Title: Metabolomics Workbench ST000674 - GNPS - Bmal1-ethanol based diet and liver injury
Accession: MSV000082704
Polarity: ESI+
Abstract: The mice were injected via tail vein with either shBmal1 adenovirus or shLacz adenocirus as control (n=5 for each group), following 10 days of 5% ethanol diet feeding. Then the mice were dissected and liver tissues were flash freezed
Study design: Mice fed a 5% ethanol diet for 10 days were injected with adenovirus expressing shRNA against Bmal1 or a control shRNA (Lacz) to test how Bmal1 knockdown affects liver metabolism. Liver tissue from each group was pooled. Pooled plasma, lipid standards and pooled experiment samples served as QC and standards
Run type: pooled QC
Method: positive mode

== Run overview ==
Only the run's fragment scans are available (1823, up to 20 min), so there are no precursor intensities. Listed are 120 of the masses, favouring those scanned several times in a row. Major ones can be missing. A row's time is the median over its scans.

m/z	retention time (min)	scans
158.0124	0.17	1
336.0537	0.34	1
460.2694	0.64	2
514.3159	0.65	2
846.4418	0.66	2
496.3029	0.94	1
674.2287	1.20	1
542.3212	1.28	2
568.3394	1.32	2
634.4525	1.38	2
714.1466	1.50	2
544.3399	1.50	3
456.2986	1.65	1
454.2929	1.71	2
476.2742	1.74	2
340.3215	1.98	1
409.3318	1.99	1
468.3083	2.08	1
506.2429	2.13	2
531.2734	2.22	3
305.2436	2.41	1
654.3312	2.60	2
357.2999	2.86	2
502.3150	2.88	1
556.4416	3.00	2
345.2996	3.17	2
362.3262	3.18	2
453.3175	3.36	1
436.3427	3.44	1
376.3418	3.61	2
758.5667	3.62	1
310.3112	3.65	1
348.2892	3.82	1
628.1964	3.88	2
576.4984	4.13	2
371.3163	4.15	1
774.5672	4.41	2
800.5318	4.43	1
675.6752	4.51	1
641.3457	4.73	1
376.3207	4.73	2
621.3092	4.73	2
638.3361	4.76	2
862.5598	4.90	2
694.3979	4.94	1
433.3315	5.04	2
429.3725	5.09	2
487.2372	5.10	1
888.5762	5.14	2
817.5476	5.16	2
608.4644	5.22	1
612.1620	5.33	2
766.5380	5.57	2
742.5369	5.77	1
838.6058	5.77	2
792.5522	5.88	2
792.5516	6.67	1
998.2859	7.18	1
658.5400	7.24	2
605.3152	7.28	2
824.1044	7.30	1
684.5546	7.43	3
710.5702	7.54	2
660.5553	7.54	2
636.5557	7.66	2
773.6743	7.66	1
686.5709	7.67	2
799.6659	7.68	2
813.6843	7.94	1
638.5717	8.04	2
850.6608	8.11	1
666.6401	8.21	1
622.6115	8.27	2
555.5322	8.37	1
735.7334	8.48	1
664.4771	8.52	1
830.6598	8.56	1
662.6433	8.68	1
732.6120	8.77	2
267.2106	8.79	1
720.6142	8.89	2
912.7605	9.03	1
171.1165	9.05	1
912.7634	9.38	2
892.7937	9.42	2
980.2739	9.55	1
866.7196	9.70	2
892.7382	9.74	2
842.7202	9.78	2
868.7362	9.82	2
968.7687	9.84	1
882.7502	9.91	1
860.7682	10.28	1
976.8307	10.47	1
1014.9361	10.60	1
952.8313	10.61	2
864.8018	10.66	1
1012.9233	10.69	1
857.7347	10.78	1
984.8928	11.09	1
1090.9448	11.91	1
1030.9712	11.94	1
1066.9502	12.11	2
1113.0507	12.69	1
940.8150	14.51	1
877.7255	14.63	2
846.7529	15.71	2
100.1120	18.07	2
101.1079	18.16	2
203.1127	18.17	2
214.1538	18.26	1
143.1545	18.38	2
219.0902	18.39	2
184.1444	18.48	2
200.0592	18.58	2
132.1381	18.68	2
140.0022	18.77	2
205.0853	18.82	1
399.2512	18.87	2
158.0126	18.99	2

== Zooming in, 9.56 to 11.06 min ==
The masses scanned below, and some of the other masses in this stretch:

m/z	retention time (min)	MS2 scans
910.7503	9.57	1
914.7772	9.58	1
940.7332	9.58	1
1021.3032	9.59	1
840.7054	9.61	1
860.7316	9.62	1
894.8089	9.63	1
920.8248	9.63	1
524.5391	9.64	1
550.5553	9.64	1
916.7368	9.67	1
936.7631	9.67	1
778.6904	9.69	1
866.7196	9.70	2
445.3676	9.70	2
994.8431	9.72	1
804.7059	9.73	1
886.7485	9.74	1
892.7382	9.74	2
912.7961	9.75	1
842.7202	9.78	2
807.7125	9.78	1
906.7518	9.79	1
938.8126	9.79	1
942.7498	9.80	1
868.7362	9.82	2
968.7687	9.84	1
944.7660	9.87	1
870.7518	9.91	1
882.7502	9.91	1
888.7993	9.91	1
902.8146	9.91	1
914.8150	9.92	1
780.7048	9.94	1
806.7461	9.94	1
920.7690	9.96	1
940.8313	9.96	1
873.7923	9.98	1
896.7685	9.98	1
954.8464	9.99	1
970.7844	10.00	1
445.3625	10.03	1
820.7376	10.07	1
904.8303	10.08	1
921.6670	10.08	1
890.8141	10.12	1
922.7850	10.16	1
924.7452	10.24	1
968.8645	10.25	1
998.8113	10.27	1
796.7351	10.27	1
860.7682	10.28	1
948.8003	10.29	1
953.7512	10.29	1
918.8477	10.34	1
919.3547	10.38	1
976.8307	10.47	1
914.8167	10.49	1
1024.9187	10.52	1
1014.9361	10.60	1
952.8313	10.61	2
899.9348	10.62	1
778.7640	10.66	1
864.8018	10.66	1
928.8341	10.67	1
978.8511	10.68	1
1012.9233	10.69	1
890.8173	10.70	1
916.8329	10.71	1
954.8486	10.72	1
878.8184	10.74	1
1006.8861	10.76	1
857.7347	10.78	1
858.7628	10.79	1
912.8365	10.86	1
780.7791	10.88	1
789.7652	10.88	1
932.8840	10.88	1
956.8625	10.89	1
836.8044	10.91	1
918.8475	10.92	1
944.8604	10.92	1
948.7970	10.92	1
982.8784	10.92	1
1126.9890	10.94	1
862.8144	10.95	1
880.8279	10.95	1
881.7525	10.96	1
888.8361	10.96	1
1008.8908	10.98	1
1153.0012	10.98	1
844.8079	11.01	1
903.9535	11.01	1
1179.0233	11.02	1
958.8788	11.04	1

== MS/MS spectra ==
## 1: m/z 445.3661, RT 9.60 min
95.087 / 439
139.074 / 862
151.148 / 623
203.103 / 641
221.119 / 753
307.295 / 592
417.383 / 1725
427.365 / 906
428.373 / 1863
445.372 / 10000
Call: By mass alone: 151.148 C11H19+.

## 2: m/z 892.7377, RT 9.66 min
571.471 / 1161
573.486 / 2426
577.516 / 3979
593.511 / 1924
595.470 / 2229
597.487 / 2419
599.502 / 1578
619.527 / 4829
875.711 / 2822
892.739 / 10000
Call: Level 3: TG 54:8 | C57H94O6 | [M+NH4]+. Only the total of carbons and double bonds is known.
Fragment ions: 571.471 = C37H63O4+; 573.486 = C37H65O4+; 577.516 = C37H69O4+; 593.511 = C37H69O5+; 595.470 = C39H63O4+; 597.487 = C39H65O4+; 599.502 = C39H67O4+; 619.527 = C39H71O5+; 875.711 = C57H95O6+; 892.739 = C57H98NO6+ precursor

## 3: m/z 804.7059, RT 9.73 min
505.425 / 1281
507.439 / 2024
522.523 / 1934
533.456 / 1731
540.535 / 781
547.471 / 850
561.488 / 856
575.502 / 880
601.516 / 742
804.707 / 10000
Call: The ion is C50H94NO6+. Estimated probability 0.98. Class: Glycerolipids.
Fragment ions: 505.425 = C32H57O4+; 507.439 = C32H59O4+; 522.523 = C34H68NO2+; 533.456 = C34H61O4+; 540.535 = C34H70NO3+; 547.471 = C35H63O4+; 561.488 = C36H65O4+; 575.502 = C37H67O4+; 601.516 = C39H69O4+; 804.707 = C50H94NO6+ precursor

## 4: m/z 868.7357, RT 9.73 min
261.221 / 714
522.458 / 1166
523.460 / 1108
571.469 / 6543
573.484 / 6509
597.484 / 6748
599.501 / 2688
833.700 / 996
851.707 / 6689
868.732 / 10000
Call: triacylglycerol; TG 52:6; C55H94O6; [M+NH4]+.
Fragment ions: 261.221 = C18H29O+; 571.469 = C37H63O4+; 573.484 = C37H65O4+; 597.484 = C39H65O4+; 599.501 = C39H67O4+; 833.700 = C55H93O5+; 851.707 = C55H95O6+; 868.732 = C55H98NO6+ precursor

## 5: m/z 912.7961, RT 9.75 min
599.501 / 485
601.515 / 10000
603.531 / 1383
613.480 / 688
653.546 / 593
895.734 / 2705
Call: Best ion formula, uncertain: C58H104NO6+. The selected precursor is its M+2 isotope peak.

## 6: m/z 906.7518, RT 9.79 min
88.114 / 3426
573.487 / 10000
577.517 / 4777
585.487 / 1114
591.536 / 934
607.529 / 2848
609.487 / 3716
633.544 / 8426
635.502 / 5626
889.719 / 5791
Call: The ion is C58H100NO6+. Estimated probability 0.93. Class: Glycerolipids.
Fragment ions: 573.487 = C37H65O4+; 577.517 = C37H69O4+; 585.487 = C38H65O4+; 591.536 = C38H71O4+; 607.529 = C38H71O5+; 609.487 = C40H65O4+; 633.544 = C40H73O5+; 635.502 = C42H67O4+

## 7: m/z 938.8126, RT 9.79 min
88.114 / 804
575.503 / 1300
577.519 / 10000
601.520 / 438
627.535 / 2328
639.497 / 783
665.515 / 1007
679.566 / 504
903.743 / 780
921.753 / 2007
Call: [M+NH4]+ of TG 57:6, C60H104O6 (rule-based lipid annotation).
Fragment ions: 575.503 = C37H67O4+; 577.519 = C37H69O4+; 601.520 = C39H69O4+; 627.535 = C41H71O4+; 639.497 = C41H67O5+; 679.566 = C45H75O4+

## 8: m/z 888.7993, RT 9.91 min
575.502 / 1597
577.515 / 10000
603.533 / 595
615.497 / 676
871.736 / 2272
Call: Best ion formula, uncertain: C56H106NO6+. The call may need more than this one scan.

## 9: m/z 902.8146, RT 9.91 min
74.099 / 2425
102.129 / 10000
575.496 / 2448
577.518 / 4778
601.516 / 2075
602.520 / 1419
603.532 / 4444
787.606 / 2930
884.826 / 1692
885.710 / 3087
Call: The ion is C57H108NO6+.

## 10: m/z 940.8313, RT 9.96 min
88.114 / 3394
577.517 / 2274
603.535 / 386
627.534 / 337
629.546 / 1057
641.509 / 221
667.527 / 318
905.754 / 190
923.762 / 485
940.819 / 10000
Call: Best ion formula, uncertain: C60H110NO6+.

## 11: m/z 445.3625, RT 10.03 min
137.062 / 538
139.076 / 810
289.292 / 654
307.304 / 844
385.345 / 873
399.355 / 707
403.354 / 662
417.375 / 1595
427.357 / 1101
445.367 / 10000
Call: Losses from the precursor: C2H2O to 403.354.

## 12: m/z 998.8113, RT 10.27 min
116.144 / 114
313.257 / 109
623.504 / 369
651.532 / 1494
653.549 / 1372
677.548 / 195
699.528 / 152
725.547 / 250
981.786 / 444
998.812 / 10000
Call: triacylglycerol; TG 62:11; C65H104O6; [M+NH4]+. Sum composition; the individual chains are not resolved.
Fragment ions: 116.144 = C7H18N+; 623.504 = C41H67O4+; 651.532 = C43H71O4+; 653.549 = C43H73O4+; 677.548 = C45H73O4+; 699.528 = C46H69NO4+•; 725.547 = C49H73O4+; 981.786 = C65H105O6+; 998.812 = C65H108NO6+ precursor

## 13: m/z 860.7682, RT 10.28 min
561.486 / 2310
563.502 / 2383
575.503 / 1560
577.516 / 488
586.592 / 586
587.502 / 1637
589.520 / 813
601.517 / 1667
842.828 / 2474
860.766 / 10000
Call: The ion is C54H102NO6+. Estimated probability 1.00. Class: Glycerolipids.
Fragment ions: 561.486 = C36H65O4+; 563.502 = C36H67O4+; 575.503 = C37H67O4+; 577.516 = C37H69O4+; 586.592 = C40H76NO+; 587.502 = C38H67O4+; 589.520 = C38H69O4+; 601.517 = C39H69O4+; 860.766 = C54H102NO6+ precursor

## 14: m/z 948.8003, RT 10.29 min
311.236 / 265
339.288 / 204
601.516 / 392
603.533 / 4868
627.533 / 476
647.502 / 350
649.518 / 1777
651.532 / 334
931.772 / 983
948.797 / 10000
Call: [M+NH4]+ of TG 58:8, C61H102O6 (rule-based lipid annotation).
Fragment ions: 311.236 = C22H31O+; 339.288 = C21H39O3+; 601.516 = C39H69O4+; 603.533 = C39H71O4+; 627.533 = C41H71O4+; 647.502 = C43H67O4+; 649.518 = C43H69O4+; 651.532 = C43H71O4+; 931.772 = C61H103O6+; 948.797 = C61H106NO6+ precursor

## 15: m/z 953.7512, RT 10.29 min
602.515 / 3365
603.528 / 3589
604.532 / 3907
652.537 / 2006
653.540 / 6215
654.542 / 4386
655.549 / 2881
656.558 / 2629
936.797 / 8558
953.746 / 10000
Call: Elutes with scan 14, and together they fit one molecule, C61H102O6, as [M+NH4]+ there and [M+Na]+ here. That would make the ion C61H102NaO6+.

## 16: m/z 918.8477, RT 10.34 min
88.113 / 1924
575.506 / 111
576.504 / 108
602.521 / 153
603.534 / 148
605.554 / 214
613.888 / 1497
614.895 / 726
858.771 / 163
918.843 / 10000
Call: Best ion formula, uncertain: C58H112NO6+.

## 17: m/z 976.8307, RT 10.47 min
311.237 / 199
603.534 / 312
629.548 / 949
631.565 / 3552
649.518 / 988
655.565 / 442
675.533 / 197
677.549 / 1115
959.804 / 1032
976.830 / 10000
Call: triacylglycerol; TG 60:8; C63H106O6; [M+NH4]+.
Fragment ions: 311.237 = C22H31O+; 603.534 = C39H71O4+; 629.548 = C41H73O4+; 631.565 = C41H75O4+; 649.518 = C43H69O4+; 655.565 = C43H75O4+; 675.533 = C45H71O4+; 677.549 = C45H73O4+; 959.804 = C63H107O6+; 976.830 = C63H110NO6+ precursor

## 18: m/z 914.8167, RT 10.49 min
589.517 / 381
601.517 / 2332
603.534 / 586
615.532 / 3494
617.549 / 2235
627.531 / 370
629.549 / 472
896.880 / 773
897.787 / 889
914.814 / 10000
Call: triacylglycerol; TG 55:4; C58H104O6; [M+NH4]+.
Fragment ions: 589.517 = C38H69O4+; 601.517 = C39H69O4+; 603.534 = C39H71O4+; 615.532 = C40H71O4+; 617.549 = C40H73O4+; 627.531 = C41H71O4+; 629.549 = C41H73O4+; 897.787 = C58H105O6+; 914.814 = C58H108NO6+ precursor

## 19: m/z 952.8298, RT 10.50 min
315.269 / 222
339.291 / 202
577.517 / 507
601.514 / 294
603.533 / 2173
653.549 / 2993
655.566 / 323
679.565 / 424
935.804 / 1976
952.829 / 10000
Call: [M+NH4]+ of TG 58:6, C61H106O6 (rule-based lipid annotation).
Fragment ions: 315.269 = C22H35O+; 339.291 = C21H39O3+; 577.517 = C37H69O4+; 603.533 = C39H71O4+; 653.549 = C43H73O4+; 655.566 = C43H75O4+; 679.565 = C45H75O4+; 935.804 = C61H107O6+; 952.829 = C61H110NO6+ precursor

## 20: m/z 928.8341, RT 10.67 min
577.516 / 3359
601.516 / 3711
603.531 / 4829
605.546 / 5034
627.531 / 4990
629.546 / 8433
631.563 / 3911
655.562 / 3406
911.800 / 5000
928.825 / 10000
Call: Precursor ion composition C59H110NO6+; no structure assigned.
Fragment ions: 577.516 = C37H69O4+; 601.516 = C39H69O4+; 603.531 = C39H71O4+; 627.531 = C41H71O4+; 631.563 = C41H75O4+; 655.562 = C43H75O4+; 928.825 = C59H110NO6+ precursor

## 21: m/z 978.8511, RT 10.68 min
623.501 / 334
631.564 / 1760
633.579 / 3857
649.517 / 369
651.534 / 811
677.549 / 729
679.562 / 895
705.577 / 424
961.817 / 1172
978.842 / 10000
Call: Lipid: TG 60:7 (C63H108O6, [M+NH4]+).
Fragment ions: 623.501 = C41H67O4+; 631.564 = C41H75O4+; 633.579 = C41H77O4+; 649.517 = C43H69O4+; 651.534 = C43H71O4+; 677.549 = C45H73O4+; 679.562 = C45H75O4+; 705.577 = C47H77O4+; 961.817 = C63H109O6+; 978.842 = C63H112NO6+ precursor

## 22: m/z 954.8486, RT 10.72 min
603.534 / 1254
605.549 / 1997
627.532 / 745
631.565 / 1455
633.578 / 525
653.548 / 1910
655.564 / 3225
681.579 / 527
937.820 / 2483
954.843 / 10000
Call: [M+NH4]+ of TG 58:5, C61H108O6 (rule-based lipid annotation).
Fragment ions: 603.534 = C39H71O4+; 605.549 = C39H73O4+; 627.532 = C41H71O4+; 631.565 = C41H75O4+; 633.578 = C41H77O4+; 653.548 = C43H73O4+; 655.564 = C43H75O4+; 681.579 = C45H77O4+; 937.820 = C61H109O6+; 954.843 = C61H112NO6+ precursor

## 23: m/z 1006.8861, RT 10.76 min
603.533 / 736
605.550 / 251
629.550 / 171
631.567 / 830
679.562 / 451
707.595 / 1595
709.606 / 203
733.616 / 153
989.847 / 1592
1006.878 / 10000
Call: Best ion formula, uncertain: C65H116NO6+.
Fragment ions: 603.533 = C39H71O4+; 605.550 = C39H73O4+; 629.550 = C41H73O4+; 631.567 = C41H75O4+; 679.562 = C45H75O4+; 707.595 = C47H79O4+; 733.616 = C49H81O4+; 989.847 = C65H113O6+; 1006.878 = C65H116NO6+ precursor

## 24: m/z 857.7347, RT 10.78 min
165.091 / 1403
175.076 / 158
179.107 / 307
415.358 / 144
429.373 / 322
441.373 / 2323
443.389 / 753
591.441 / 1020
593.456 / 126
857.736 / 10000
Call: Best ion formula, uncertain: C58H97O4+. Estimated probability 0.73.
Fragment ions: 165.091 = C10H13O2+; 175.076 = C11H11O2+; 179.107 = C11H15O2+; 415.358 = C28H47O2+; 429.373 = C29H49O2+; 441.373 = C30H49O2+; 443.389 = C30H51O2+; 591.441 = C39H59O4+; 593.456 = C39H61O4+; 857.736 = C58H97O4+ precursor

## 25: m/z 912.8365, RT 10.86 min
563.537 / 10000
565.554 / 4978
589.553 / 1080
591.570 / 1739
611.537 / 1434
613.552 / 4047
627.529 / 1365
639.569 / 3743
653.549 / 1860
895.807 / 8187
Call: Likely formula C59H106O5 ([M+NH4]+, ion C59H110NO5+). Estimated probability 0.98.
Fragment ions: 563.537 = C37H71O3+; 565.554 = C37H73O3+; 589.553 = C39H73O3+; 591.570 = C39H75O3+; 611.537 = C41H71O3+; 613.552 = C41H73O3+; 639.569 = C43H75O3+; 895.807 = C59H107O5+

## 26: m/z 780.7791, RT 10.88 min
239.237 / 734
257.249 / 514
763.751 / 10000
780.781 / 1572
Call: Likely formula C50H98O4 ([M+NH4]+, ion C50H102NO4+). Estimated probability 0.92.
Fragment ions: 239.237 = C16H31O+; 257.249 = C16H33O2+; 763.751 = C50H99O4+; 780.781 = C50H102NO4+ precursor
Possible structures for C50H98O4 [M+NH4]+ (probability): 18-hexadecanoyloxyoctadecyl hexadecanoate, CCCCCCCCCCCCCCCC(=O)OCCCCCCCCCCCCCCCCCCOC(=O)CCCCCCCCCCCCCCC (19%); CCCCCCCCCCCCCCCC(=O)OCCCCCCCCCCCCCCCCCCCCCCCCCCCCCCCCCC(=O)O (in silico) (5%); CCCCCCCCCCCCCCCCOC(=O)CCCCCCCCCCC(CCCCCC)OC(=O)CCCCCCCCCCCCCCC (in silico) (3%); none of these (73%)

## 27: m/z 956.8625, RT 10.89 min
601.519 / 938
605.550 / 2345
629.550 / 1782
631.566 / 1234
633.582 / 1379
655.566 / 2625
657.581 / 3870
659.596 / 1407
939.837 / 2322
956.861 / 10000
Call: Lipid: TG 58:4 (C61H110O6, [M+NH4]+). Only the total of carbons and double bonds is known.
Fragment ions: 601.519 = C39H69O4+; 605.550 = C39H73O4+; 629.550 = C41H73O4+; 631.566 = C41H75O4+; 633.582 = C41H77O4+; 655.566 = C43H75O4+; 657.581 = C43H77O4+; 659.596 = C43H79O4+; 939.837 = C61H111O6+; 956.861 = C61H114NO6+ precursor

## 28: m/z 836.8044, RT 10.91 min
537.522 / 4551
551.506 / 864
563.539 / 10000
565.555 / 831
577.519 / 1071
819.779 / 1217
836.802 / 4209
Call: Best ion formula, uncertain: C53H106NO5+.
Fragment ions: 537.522 = C35H69O3+; 551.506 = C35H67O4+; 563.539 = C37H71O3+; 565.555 = C37H73O3+; 819.779 = C53H103O5+; 836.802 = C53H106NO5+ precursor

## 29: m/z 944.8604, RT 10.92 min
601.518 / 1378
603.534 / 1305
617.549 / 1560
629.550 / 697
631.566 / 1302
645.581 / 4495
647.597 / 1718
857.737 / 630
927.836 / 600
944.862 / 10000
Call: [M+NH4]+ of TG 57:3, C60H110O6 (rule-based lipid annotation). Sum composition; the individual chains are not resolved.
Fragment ions: 601.518 = C39H69O4+; 603.534 = C39H71O4+; 617.549 = C40H73O4+; 629.550 = C41H73O4+; 631.566 = C41H75O4+; 645.581 = C42H77O4+; 647.597 = C42H79O4+; 927.836 = C60H111O6+; 944.862 = C60H114NO6+ precursor

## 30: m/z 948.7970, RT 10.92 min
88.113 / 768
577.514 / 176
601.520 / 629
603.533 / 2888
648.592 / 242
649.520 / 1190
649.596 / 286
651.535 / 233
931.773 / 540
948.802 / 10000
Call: The ion is C61H106NO6+. Estimated probability 1.00. Class: Glycerolipids.
Fragment ions: 601.520 = C39H69O4+; 603.533 = C39H71O4+; 648.592 = C41H78NO4+; 649.520 = C43H69O4+; 649.596 = C45H77O2+; 651.535 = C43H71O4+; 931.773 = C61H103O6+; 948.802 = C61H106NO6+ precursor

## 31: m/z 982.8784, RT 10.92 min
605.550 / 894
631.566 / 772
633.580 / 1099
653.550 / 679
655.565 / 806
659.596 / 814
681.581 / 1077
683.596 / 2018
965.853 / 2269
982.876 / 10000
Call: triacylglycerol; TG 60:5; C63H112O6; [M+NH4]+.
Fragment ions: 605.550 = C39H73O4+; 631.566 = C41H75O4+; 633.580 = C41H77O4+; 653.550 = C43H73O4+; 655.565 = C43H75O4+; 659.596 = C43H79O4+; 681.581 = C45H77O4+; 683.596 = C45H79O4+; 965.853 = C63H113O6+; 982.876 = C63H116NO6+ precursor

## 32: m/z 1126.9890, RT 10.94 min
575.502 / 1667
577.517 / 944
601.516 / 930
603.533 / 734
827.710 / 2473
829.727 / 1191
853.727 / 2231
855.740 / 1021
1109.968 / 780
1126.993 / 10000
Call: Best ion formula, uncertain: C71H132NO8+. Estimated probability 0.67. Class: Glycerolipids.
Fragment ions: 827.710 = C53H95O6+; 829.727 = C53H97O6+; 853.727 = C55H97O6+; 855.740 = C55H99O6+; 1109.968 = C71H129O8+; 1126.993 = C71H132NO8+ precursor

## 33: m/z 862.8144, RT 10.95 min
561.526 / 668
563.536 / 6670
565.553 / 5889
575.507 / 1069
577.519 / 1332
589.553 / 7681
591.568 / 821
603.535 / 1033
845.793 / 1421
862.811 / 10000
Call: C55H104O5, seen as [M+NH4]+: TG O-52:2. Only the total of carbons and double bonds is known.
Fragment ions: 561.526 = C37H69O3+; 563.536 = C37H71O3+; 589.553 = C39H73O3+; 591.568 = C39H75O3+

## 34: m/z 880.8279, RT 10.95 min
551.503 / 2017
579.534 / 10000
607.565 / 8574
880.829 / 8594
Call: triacylglycerol; TG 52:0; C55H106O6; [M+NH4]+.
Fragment ions: 551.503 = C35H67O4+; 579.534 = C37H71O4+; 607.565 = C39H75O4+; 880.829 = C55H110NO6+ precursor

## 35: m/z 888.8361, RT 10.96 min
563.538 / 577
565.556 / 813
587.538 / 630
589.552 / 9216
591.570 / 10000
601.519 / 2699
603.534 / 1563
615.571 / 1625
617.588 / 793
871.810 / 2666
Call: Best ion formula, uncertain: C57H110NO5+.
Fragment ions: 563.538 = C37H71O3+; 565.556 = C37H73O3+; 587.538 = C39H71O3+; 589.552 = C39H73O3+; 591.570 = C39H75O3+; 603.534 = C39H71O4+; 615.571 = C41H75O3+; 617.588 = C41H77O3+; 871.810 = C57H107O5+

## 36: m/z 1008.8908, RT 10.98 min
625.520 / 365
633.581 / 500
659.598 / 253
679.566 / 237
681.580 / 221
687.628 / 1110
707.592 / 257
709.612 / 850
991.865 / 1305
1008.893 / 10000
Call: [M+NH4]+ of TG 62:6, C65H114O6 (rule-based lipid annotation).
Fragment ions: 625.520 = C41H69O4+; 633.581 = C41H77O4+; 659.598 = C43H79O4+; 679.566 = C45H75O4+; 681.580 = C45H77O4+; 687.628 = C45H83O4+; 709.612 = C47H81O4+; 991.865 = C65H115O6+; 1008.893 = C65H118NO6+ precursor

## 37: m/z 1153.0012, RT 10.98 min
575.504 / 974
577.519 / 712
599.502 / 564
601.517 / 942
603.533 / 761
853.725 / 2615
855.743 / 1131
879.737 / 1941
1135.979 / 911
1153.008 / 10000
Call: The ion is C73H134NO8+. Estimated probability 0.98.
Fragment ions: 853.725 = C55H97O6+; 855.743 = C55H99O6+; 879.737 = C56H97NO6+•; 1135.979 = C73H131O8+; 1153.008 = C73H134NO8+ precursor

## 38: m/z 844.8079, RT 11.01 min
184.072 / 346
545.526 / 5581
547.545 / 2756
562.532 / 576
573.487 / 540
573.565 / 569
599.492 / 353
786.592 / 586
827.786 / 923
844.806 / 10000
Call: Best ion formula, uncertain: C55H106NO4+. This ion alone may not settle the call. Estimated probability 0.64.
Fragment ions: 545.526 = C37H69O2+; 547.545 = C37H71O2+; 573.565 = C39H73O2+; 827.786 = C55H103O4+; 844.806 = C55H106NO4+ precursor

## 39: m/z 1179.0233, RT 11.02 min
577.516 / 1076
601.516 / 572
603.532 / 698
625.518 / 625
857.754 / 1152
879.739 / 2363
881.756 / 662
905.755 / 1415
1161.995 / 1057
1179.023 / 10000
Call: Best ion formula, uncertain: C75H136NO8+. Estimated probability 0.66.
Fragment ions: 857.754 = C55H101O6+; 879.739 = C57H99O6+; 881.756 = C57H101O6+; 905.755 = C59H101O6+; 1161.995 = C75H133O8+; 1179.023 = C75H136NO8+ precursor
Possible structures for C75H132O8 [M+NH4]+ (probability): CCC=CCC=CCC=CCCCCCCCC(=O)OC(COC(=O)CCCCCCCC=CCC=CCCCCC)COC(=O)CCCCCC(CCCCCCCCCCC)OC(=O)CCCCCCCC=CCCCCCCCC (in silico) (11%); none of these (89%)

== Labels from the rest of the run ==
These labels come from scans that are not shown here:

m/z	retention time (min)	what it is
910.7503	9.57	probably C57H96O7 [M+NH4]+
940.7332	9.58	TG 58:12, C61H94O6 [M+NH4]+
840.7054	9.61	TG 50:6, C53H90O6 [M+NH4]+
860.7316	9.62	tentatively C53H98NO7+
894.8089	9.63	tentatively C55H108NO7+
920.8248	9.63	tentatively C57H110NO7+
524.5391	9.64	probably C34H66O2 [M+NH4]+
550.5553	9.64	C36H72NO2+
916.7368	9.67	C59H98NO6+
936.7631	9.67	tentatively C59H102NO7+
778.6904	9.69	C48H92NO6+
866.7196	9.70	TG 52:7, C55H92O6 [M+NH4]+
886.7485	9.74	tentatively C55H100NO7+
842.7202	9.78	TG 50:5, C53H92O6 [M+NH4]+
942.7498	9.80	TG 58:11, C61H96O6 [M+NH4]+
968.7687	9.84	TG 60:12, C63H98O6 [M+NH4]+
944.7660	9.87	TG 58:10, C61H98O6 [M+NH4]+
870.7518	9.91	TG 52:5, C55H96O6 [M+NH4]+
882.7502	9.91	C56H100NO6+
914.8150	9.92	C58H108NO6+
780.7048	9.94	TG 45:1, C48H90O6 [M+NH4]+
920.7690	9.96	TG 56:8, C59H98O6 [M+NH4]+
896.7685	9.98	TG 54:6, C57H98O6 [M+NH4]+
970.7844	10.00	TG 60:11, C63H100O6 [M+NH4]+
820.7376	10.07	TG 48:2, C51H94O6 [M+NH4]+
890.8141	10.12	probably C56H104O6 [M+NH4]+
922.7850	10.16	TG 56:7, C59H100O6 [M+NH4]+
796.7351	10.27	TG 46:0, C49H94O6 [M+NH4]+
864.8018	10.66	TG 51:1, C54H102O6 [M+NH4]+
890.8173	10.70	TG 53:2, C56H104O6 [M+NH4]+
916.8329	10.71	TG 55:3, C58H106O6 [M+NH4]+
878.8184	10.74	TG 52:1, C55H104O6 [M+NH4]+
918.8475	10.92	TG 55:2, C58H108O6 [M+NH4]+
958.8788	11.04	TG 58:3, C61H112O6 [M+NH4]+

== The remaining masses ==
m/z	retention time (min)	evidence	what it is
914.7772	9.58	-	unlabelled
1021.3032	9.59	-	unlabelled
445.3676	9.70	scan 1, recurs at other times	unlabelled (perhaps background, or a peak's tail)
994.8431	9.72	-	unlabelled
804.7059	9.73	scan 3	C50H94NO6+
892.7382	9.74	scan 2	TG 54:8, C57H94O6 [M+NH4]+
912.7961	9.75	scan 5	perhaps an isotope peak of C58H104NO6+
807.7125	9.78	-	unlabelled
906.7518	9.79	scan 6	C58H100NO6+
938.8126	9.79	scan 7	TG 57:6, C60H104O6 [M+NH4]+
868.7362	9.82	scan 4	TG 52:6, C55H94O6 [M+NH4]+
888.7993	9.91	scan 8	tentatively C56H106NO6+
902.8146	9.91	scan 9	probably C57H108NO6+
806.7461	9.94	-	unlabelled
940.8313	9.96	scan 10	tentatively C60H110NO6+
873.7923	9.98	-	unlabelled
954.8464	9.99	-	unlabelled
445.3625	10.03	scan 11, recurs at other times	unlabelled (perhaps background, or a peak's tail)
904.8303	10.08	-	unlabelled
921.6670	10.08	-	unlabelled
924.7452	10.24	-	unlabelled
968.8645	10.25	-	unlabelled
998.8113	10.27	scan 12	TG 62:11, C65H104O6 [M+NH4]+
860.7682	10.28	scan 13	C54H102NO6+
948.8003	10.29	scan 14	TG 58:8, C61H102O6 [M+NH4]+
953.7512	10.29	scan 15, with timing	probably [M+Na]+ of the molecule that gives 948.8003 (TG 58:8)
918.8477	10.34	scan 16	tentatively C58H112NO6+
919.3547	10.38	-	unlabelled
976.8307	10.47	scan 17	TG 60:8, C63H106O6 [M+NH4]+
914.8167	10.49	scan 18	TG 55:4, C58H104O6 [M+NH4]+
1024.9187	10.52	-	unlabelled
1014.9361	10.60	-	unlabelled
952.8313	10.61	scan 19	TG 58:6, C61H106O6 [M+NH4]+
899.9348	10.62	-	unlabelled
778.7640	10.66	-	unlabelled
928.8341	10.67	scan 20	C59H110NO6+
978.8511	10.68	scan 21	TG 60:7, C63H108O6 [M+NH4]+
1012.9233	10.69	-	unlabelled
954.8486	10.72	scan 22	TG 58:5, C61H108O6 [M+NH4]+
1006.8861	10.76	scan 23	tentatively C65H116NO6+
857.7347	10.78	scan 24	tentatively C58H97O4+
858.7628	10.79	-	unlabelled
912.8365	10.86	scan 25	probably C59H106O5 [M+NH4]+
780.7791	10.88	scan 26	probably C50H98O4 [M+NH4]+
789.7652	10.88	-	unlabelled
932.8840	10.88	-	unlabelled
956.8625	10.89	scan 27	TG 58:4, C61H110O6 [M+NH4]+
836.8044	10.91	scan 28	tentatively C53H106NO5+
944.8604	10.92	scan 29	TG 57:3, C60H110O6 [M+NH4]+
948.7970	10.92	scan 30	C61H106NO6+
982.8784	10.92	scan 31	TG 60:5, C63H112O6 [M+NH4]+
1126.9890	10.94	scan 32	tentatively C71H132NO8+
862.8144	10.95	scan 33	putatively TG O-52:2, C55H104O5 [M+NH4]+
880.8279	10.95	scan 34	TG 52:0, C55H106O6 [M+NH4]+
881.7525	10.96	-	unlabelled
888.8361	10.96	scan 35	tentatively C57H110NO5+
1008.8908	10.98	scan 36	TG 62:6, C65H114O6 [M+NH4]+
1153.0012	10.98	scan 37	C73H134NO8+
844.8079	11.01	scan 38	tentatively C55H106NO4+
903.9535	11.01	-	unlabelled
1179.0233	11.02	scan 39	tentatively C75H136NO8+

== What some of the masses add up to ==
- At 10.29 min, 2 masses probably come from one molecule, TG 58:8 (C61H102O6): 948.8003 [M+NH4]+ and 953.7512 [M+Na]+.